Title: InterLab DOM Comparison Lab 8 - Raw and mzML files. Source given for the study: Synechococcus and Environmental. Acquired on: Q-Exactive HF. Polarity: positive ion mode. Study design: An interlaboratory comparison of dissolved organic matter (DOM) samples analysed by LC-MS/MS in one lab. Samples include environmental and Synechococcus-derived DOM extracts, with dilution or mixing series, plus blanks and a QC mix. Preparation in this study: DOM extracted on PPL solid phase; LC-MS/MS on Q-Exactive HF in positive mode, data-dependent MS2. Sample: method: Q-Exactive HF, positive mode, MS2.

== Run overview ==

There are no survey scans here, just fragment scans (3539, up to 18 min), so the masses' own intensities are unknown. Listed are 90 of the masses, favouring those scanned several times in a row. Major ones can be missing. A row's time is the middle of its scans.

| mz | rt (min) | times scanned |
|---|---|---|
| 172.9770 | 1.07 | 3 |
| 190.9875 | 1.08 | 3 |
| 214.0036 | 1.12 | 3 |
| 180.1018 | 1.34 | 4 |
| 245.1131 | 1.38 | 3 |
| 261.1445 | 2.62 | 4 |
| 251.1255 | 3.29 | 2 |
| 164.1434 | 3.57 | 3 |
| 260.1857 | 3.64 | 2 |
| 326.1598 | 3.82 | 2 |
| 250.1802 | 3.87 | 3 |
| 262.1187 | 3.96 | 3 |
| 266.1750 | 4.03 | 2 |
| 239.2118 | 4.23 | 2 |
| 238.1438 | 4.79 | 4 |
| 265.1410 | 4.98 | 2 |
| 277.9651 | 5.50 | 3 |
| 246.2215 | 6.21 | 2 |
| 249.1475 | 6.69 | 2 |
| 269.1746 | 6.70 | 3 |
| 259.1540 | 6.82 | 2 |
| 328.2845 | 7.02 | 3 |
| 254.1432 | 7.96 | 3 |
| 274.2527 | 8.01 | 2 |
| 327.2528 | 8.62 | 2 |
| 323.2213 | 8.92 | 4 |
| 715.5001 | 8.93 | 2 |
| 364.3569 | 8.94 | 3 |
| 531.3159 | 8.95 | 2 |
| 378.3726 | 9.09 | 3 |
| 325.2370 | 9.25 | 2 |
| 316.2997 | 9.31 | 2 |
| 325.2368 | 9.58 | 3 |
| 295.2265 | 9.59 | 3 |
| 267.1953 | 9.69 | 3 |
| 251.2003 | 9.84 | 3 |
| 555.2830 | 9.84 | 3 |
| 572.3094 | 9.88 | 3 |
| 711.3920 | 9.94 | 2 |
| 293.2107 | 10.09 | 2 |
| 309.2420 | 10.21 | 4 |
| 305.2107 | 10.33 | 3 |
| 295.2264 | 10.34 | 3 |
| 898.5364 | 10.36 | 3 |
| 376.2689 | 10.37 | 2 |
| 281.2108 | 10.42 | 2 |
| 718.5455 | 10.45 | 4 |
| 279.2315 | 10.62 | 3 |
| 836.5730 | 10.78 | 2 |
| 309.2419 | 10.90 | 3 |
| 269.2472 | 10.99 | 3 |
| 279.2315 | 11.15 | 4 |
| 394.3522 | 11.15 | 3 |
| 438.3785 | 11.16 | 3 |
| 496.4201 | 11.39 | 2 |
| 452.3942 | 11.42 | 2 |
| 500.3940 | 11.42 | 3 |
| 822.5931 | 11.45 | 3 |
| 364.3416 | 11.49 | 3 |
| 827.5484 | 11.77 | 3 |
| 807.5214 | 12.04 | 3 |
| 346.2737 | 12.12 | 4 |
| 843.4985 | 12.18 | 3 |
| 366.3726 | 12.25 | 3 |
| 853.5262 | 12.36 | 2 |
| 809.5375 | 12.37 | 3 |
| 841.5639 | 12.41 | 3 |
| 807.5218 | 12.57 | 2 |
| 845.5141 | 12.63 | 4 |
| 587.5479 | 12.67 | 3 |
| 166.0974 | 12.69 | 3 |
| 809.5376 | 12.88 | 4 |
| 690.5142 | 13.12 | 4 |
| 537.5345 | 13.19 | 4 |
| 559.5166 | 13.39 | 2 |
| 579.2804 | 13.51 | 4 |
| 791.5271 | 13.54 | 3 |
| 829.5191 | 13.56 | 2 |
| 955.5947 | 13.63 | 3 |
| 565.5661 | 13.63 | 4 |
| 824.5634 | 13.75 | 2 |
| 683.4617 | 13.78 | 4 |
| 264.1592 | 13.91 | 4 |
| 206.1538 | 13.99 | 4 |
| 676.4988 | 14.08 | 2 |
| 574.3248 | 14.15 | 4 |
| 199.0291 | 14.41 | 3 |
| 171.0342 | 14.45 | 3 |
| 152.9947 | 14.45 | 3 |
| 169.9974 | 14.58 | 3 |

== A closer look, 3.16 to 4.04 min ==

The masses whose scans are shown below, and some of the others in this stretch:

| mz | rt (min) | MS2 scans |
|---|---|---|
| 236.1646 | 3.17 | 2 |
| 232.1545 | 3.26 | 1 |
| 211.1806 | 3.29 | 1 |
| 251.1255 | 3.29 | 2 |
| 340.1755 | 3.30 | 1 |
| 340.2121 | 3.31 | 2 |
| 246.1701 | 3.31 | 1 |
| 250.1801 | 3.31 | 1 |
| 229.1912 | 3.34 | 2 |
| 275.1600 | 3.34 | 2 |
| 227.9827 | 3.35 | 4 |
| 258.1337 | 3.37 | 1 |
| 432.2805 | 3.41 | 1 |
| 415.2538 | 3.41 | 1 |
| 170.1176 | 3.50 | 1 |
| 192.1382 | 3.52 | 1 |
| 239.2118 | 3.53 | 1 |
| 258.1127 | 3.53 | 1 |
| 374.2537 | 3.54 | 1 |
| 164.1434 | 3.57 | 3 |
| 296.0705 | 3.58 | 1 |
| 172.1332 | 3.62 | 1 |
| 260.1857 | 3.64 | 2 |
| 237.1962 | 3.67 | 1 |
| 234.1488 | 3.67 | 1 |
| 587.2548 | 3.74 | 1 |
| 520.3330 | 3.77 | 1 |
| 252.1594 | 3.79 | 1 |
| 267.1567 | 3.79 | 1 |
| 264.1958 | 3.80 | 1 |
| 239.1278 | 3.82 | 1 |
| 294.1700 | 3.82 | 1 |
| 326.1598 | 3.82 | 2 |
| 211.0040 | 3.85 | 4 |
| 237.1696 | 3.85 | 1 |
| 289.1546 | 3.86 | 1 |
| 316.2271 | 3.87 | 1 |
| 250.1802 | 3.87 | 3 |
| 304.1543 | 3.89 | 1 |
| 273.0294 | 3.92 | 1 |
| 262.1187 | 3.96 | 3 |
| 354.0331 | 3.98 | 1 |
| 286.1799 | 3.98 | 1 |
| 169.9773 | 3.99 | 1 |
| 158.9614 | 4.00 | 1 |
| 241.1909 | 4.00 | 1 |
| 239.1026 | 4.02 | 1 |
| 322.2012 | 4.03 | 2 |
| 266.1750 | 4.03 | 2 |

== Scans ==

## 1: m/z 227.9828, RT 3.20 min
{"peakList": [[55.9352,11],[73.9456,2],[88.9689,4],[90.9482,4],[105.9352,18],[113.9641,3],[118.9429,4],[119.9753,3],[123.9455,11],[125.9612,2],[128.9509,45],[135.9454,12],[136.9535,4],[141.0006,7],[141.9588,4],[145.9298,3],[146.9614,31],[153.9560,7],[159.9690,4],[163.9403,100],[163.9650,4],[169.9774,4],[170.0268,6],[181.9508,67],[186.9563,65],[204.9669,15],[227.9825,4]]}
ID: Likely inorganic or metal-containing ion. Confidence 0.80.

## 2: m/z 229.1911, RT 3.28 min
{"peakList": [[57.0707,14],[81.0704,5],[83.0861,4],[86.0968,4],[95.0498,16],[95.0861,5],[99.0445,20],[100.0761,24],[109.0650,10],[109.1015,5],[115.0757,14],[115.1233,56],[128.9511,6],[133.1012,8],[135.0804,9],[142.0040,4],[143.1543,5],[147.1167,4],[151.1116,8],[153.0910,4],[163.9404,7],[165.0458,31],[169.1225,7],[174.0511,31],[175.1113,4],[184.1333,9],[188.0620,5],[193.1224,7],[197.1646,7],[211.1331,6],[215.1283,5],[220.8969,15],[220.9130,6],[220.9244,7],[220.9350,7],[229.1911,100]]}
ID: Ion C12H25N2O2+, likely [M+H]+ of C12H24N2O2; structure open. This scan alone may not settle the call. Confidence 0.79.
Annotated peaks: 229.1911 precursor; 197.1646 C11H21N2O+ (loss of CH4O); 184.1333 C10H18NO2+ (loss of C2H7N); 169.1225 C10H17O2+ (loss of C2H8N2); 151.1116 C10H15O+; 147.1167 C11H15+; 143.1543 C8H19N2+ (loss of C4H6O2); 133.1012 C10H13+; 115.1233 C6H15N2+ (loss of C6H10O2); 115.0757 C6H11O2+ (loss of C6H14N2); 109.1015 C8H13+ (loss of C4H12N2O2); 109.0650 C7H9O+; 100.0761 C5H10NO+ (loss of C7H15NO); 99.0445 C5H7O2+ (loss of C7H18N2); 95.0861 C7H11+ (loss of C5H14N2O2); 95.0498 C6H7O+; 86.0968 C5H12N+ (loss of C7H13NO2); 83.0861 C6H11+ (loss of C6H14N2O2); 81.0704 C6H9+ (loss of C6H16N2O2); 57.0707 C4H9+ (loss of C8H16N2O2)

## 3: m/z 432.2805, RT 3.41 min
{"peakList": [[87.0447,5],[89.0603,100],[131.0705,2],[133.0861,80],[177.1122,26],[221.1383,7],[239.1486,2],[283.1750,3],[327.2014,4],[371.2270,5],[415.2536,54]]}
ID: Likely Nonaethylene glycol, OCCOCCOCCOCCOCCOCCOCCOCCOCCO (C18H38O10, [M+NH4]+). Confidence 0.88.
Annotated peaks: 415.2536 C18H39O10+ (loss of NH3); 221.1383 C10H21O5+ (piece *CCOCCOCCOCCOCCO); 177.1122 C8H17O4+ (piece *CCOCCOCCOCCO); 133.0861 C6H13O3+ (piece *CCOCCOCCO); 89.0603 C4H9O2+ (piece *CCOCCO); 87.0447 C4H7O2+
Chance of each structure for C18H38O10 [M+NH4]+: Nonaethylene glycol, OCCOCCOCCOCCOCCOCCOCCOCCOCCO 88%; not listed 12%

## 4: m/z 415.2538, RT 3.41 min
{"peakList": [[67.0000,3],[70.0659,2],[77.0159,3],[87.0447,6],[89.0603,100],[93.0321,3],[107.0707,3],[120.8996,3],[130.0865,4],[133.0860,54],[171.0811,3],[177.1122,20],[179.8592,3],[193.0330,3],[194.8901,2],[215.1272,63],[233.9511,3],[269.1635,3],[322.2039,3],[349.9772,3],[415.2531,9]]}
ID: Appears at about the same time as scan 3, and the two masses fit one molecule, C18H38O10, as [M+NH4]+ there and [M+H]+ here. [M+H]+ of C18H38O10; a weak lead is Nonaethylene glycol, OCCOCCOCCOCCOCCOCCOCCOCCOCCO or something close to it. Another ion of the same compound would help confirm this. Confidence 0.52.
Annotated peaks: 415.2531 precursor; 177.1122 C8H17O4+; 133.0860 C6H13O3+; 89.0603 C4H9O2+; 87.0447 C4H7O2+

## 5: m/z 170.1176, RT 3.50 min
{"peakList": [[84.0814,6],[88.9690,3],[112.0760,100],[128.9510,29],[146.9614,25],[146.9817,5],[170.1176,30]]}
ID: Ion C9H16NO2+, likely [M+H]+ of C9H15NO2; structure open. Confidence 0.76.
Annotated peaks: 170.1176 precursor; 112.0760 C6H10NO+ (loss of C3H6O); 84.0814 C5H10N+ (loss of C4H6O2)

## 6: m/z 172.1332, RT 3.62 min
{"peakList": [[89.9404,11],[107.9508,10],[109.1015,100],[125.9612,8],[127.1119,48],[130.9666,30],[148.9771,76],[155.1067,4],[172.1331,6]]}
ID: Ion C9H18NO2+, likely [M+NH4]+ of C9H14O2; structure open. Confidence 0.87.
Annotated peaks: 172.1331 precursor; 127.1119 C8H15O+ (loss of CH3NO); 109.1015 C8H13+ (loss of CH5NO2)

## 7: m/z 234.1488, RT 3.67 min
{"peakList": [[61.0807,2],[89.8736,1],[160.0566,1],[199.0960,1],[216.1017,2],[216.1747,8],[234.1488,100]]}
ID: Best ion formula, uncertain: C14H20NO2+.

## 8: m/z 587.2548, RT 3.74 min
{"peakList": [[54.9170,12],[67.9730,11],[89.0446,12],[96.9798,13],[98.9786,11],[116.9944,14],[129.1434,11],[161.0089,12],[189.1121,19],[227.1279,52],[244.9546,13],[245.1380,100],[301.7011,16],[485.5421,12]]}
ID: Best ion formula, uncertain: C24H43O16+. Confidence 0.61.
Annotated peaks: 245.1380 C12H21O5+; 227.1279 C12H19O4+; 189.1121 C9H17O4+; 161.0089 C5H5O6+
Chance of each structure for C24H42O16 [M+H]+: CC1(C)OC(COC2OC(CO)C(O)C(O)C2O)C(C2OC(C)(C)OC2COC2OC(CO)C(O)C(O)C2O)O1 16%; not listed 84%

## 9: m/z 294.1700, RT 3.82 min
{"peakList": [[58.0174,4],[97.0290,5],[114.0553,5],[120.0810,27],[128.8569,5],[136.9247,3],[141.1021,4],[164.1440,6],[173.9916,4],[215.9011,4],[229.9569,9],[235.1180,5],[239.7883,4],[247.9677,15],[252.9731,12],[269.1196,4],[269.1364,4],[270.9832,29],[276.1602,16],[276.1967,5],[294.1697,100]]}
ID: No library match. No confident formula. Neutral losses: H2O to 276.1602.

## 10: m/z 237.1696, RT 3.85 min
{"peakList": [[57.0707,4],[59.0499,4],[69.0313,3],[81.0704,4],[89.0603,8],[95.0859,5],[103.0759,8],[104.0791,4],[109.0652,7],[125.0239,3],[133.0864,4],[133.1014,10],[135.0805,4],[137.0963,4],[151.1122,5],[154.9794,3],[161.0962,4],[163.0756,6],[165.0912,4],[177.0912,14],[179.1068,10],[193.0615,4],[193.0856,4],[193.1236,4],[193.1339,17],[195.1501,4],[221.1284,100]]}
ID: Composition C11H25O5+; not identified further. This scan alone may not settle the call. Some main peaks are unassigned, so the spectrum may be mixed.

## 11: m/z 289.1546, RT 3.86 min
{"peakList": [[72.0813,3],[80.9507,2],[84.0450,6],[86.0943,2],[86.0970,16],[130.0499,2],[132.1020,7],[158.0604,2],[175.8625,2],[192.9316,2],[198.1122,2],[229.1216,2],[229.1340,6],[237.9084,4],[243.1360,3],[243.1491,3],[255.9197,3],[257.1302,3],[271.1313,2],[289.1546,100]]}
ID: Ion C16H21N2O3+, likely [M+H]+ of C16H20N2O3; structure open. Confidence 0.75.
Annotated peaks: 289.1546 precursor; 243.1491 C15H19N2O+ (loss of CH2O2); 229.1340 C14H17N2O+ (loss of C2H4O2); 198.1122 C10H16NO3+ (loss of C6H5N); 158.0604 C10H8NO+ (loss of C6H13NO2); 132.1020 C6H14NO2+ (loss of C10H7NO); 130.0499 C5H8NO3+ (loss of C11H13N); 86.0970 C5H12N+; 84.0450 C4H6NO+; 72.0813 C4H10N+

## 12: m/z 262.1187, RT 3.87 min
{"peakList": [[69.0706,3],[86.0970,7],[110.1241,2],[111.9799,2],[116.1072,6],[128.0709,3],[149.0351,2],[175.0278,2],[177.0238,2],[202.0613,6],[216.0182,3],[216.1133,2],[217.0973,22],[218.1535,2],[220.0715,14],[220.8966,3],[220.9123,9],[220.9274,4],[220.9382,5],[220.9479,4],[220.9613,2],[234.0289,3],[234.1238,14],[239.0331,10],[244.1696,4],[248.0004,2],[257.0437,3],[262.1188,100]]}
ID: [M+H]+ of C13H15N3O3; best candidate, uncertain: Imazapyr, CC(C)C1(C)NC(c2ncccc2C(=O)O)=NC1=O. Confidence 0.57.
Annotated peaks: 262.1188 precursor; 234.1238 C12H16N3O2+ (loss of CO); 220.0715 C10H10N3O3+ (loss of C3H6); 217.0973 C12H13N2O2+ (loss of CH3NO); 216.1133 C12H14N3O+ (loss of CH2O2); 202.0613 C10H8N3O2+ (loss of C3H8O); 149.0351 C7H5N2O2+ (loss of C6H11NO); 128.0709 C6H10NO2+ (loss of C7H6N2O); 86.0970 C5H12N+ (loss of C8H4N2O3); 69.0706 C5H9+ (loss of C8H7N3O3)
Chance of each structure for C13H15N3O3 [M+H]+: Imazapyr, CC(C)C1(C)NC(c2ncccc2C(=O)O)=NC1=O 57%; 5-isopropyl-5-methyl-2-(2-nitrophenyl)-1H-imidazol-4-one, CC(C)C1(C)NC(c2ccccc2[N+](=O)[O-])=NC1=O 4%; not listed 39%

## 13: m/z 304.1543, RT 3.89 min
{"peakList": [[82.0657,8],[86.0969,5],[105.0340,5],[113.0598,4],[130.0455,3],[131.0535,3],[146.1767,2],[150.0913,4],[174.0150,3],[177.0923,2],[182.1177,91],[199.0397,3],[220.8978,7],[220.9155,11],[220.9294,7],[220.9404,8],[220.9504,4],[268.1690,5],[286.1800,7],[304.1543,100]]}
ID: Ion C17H22NO4+, likely [M+H]+ of C17H21NO4; structure open. Confidence 0.96.
Annotated peaks: 304.1543 precursor; 182.1177 C10H16NO2+ (loss of C7H6O2); 150.0913 C9H12NO+ (loss of C8H10O3); 105.0340 C7H5O+ (loss of C10H17NO3); 86.0969 C5H12N+; 82.0657 C5H8N+
Chance of each structure for C17H21NO4 [M+H]+: Cocaine, COC(=O)C1C(OC(=O)c2ccccc2)CC2CCC1N2C 35%; CCOC(=O)C1C2CCC(CC1OC(=O)c1ccccc1)N2 8%; COC(=O)C1(OC(=O)c2ccccc2)CC2CCC(C1)N2C 3%; not listed 54%

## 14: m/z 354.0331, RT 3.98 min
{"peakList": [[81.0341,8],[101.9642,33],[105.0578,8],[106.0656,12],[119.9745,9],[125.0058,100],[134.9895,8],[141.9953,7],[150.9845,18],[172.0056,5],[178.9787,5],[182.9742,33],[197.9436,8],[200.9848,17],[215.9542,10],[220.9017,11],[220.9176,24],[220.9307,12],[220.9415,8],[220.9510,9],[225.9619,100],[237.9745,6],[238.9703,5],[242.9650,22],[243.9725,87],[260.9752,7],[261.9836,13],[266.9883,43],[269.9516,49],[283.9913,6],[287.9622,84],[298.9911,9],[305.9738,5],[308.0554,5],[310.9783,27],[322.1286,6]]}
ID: Likely inorganic or metal-containing ion. Confidence 0.80.

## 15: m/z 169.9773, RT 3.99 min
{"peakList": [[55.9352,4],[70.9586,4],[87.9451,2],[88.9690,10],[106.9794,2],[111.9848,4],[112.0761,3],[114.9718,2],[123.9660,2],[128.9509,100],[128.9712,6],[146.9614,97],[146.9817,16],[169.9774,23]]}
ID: Likely inorganic or metal-containing ion. Confidence 0.80.

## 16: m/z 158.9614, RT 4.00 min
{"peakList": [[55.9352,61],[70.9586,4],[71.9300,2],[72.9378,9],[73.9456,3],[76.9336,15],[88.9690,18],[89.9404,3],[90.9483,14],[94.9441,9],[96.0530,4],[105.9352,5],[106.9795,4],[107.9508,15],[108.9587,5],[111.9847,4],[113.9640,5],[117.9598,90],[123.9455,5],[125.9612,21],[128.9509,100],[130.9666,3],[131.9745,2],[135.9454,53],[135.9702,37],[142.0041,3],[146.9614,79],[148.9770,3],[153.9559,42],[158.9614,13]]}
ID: Likely salt cluster ion. Confidence 0.80.

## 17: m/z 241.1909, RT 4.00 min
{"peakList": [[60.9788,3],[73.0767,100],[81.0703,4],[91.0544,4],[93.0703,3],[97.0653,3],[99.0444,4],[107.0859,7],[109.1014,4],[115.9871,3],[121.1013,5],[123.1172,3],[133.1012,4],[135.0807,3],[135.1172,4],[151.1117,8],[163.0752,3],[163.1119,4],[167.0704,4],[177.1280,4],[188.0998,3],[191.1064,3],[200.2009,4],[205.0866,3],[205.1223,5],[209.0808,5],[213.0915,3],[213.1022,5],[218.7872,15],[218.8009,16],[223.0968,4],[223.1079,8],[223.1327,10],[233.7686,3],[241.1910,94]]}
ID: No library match. Candidate ion formulas, none certain: C13H25N2O2+, score 0.21.

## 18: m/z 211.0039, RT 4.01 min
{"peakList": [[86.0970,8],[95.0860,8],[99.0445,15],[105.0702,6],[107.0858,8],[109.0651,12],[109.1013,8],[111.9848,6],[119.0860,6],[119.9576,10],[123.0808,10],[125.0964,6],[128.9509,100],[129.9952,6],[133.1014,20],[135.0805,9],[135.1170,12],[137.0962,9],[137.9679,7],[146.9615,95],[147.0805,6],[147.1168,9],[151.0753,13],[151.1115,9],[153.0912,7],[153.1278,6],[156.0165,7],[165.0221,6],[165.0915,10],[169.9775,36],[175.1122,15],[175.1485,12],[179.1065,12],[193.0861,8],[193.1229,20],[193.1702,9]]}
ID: Likely iron adduct ion: FeC6H9N3O2+. Confidence 0.72.

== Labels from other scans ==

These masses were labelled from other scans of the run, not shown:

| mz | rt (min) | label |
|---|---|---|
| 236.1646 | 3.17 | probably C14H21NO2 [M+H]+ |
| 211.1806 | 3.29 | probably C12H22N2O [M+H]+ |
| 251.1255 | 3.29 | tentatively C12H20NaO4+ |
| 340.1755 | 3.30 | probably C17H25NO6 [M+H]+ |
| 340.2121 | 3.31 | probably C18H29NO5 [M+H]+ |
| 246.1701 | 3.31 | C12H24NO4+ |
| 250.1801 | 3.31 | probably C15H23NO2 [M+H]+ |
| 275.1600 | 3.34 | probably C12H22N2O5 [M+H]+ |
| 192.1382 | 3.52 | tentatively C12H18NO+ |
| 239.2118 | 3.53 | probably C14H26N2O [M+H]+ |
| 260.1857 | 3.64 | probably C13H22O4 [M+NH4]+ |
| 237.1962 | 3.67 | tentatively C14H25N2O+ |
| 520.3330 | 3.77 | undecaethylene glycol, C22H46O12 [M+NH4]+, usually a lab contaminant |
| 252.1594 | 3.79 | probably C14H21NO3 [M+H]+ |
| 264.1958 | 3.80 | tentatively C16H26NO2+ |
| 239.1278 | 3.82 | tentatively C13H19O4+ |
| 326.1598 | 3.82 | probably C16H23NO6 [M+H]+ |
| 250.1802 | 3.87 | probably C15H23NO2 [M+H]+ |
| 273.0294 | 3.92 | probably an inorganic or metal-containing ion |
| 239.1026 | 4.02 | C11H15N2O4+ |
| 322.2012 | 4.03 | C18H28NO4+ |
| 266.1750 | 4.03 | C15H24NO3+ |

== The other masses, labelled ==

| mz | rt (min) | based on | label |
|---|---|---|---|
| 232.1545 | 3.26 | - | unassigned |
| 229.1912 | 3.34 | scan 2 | probably C12H24N2O2 [M+H]+ |
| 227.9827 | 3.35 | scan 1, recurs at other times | probably an inorganic or metal-containing ion (perhaps background, or a peak's tail) |
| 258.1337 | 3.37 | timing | probably [M+H-NH3]+ of the molecule that gives 275.1600 (C12H22N2O5) |
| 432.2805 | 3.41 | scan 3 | likely Nonaethylene glycol, C18H38O10 [M+NH4]+, usually a lab contaminant |
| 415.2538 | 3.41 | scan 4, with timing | probably [M+H]+ of the molecule that gives 432.2805 (likely Nonaethylene glycol), usually a lab contaminant |
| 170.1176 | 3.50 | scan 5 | probably C9H15NO2 [M+H]+ |
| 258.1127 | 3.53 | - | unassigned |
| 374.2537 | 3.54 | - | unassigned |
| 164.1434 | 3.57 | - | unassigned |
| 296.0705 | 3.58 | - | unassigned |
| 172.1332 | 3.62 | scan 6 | probably C9H14O2 [M+NH4]+ |
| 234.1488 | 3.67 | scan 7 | tentatively C14H20NO2+ |
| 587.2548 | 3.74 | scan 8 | tentatively C24H43O16+ |
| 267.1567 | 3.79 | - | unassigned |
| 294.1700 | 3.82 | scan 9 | unassigned |
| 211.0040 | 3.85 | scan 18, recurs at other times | probably an iron adduct ion (perhaps background, or a peak's tail) |
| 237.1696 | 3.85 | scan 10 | probably C11H25O5+ (the spectrum may be mixed) |
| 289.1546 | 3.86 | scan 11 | probably C16H20N2O3 [M+H]+ |
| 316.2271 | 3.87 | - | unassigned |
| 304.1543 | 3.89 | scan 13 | probably C17H21NO4 [M+H]+ |
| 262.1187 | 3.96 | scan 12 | tentatively Imazapyr, C13H15N3O3 [M+H]+ |
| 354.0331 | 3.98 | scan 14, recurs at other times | probably an inorganic or metal-containing ion (perhaps background, or a peak's tail) |
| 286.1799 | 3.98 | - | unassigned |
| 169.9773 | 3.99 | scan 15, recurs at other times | probably an inorganic or metal-containing ion (perhaps background, or a peak's tail) |
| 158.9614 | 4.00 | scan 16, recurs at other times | probably a salt cluster ion (perhaps background, or a peak's tail) |
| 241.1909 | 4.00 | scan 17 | unassigned |

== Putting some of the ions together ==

- At 3.34 min, 2 masses probably come from one molecule, C12H22N2O5: 275.1600 [M+H]+ and 258.1337 [M+H-NH3]+.
- At 3.41 min, 2 masses probably come from one molecule, likely Nonaethylene glycol (C18H38O10), usually a lab contaminant: 432.2805 [M+NH4]+ and 415.2538 [M+H]+.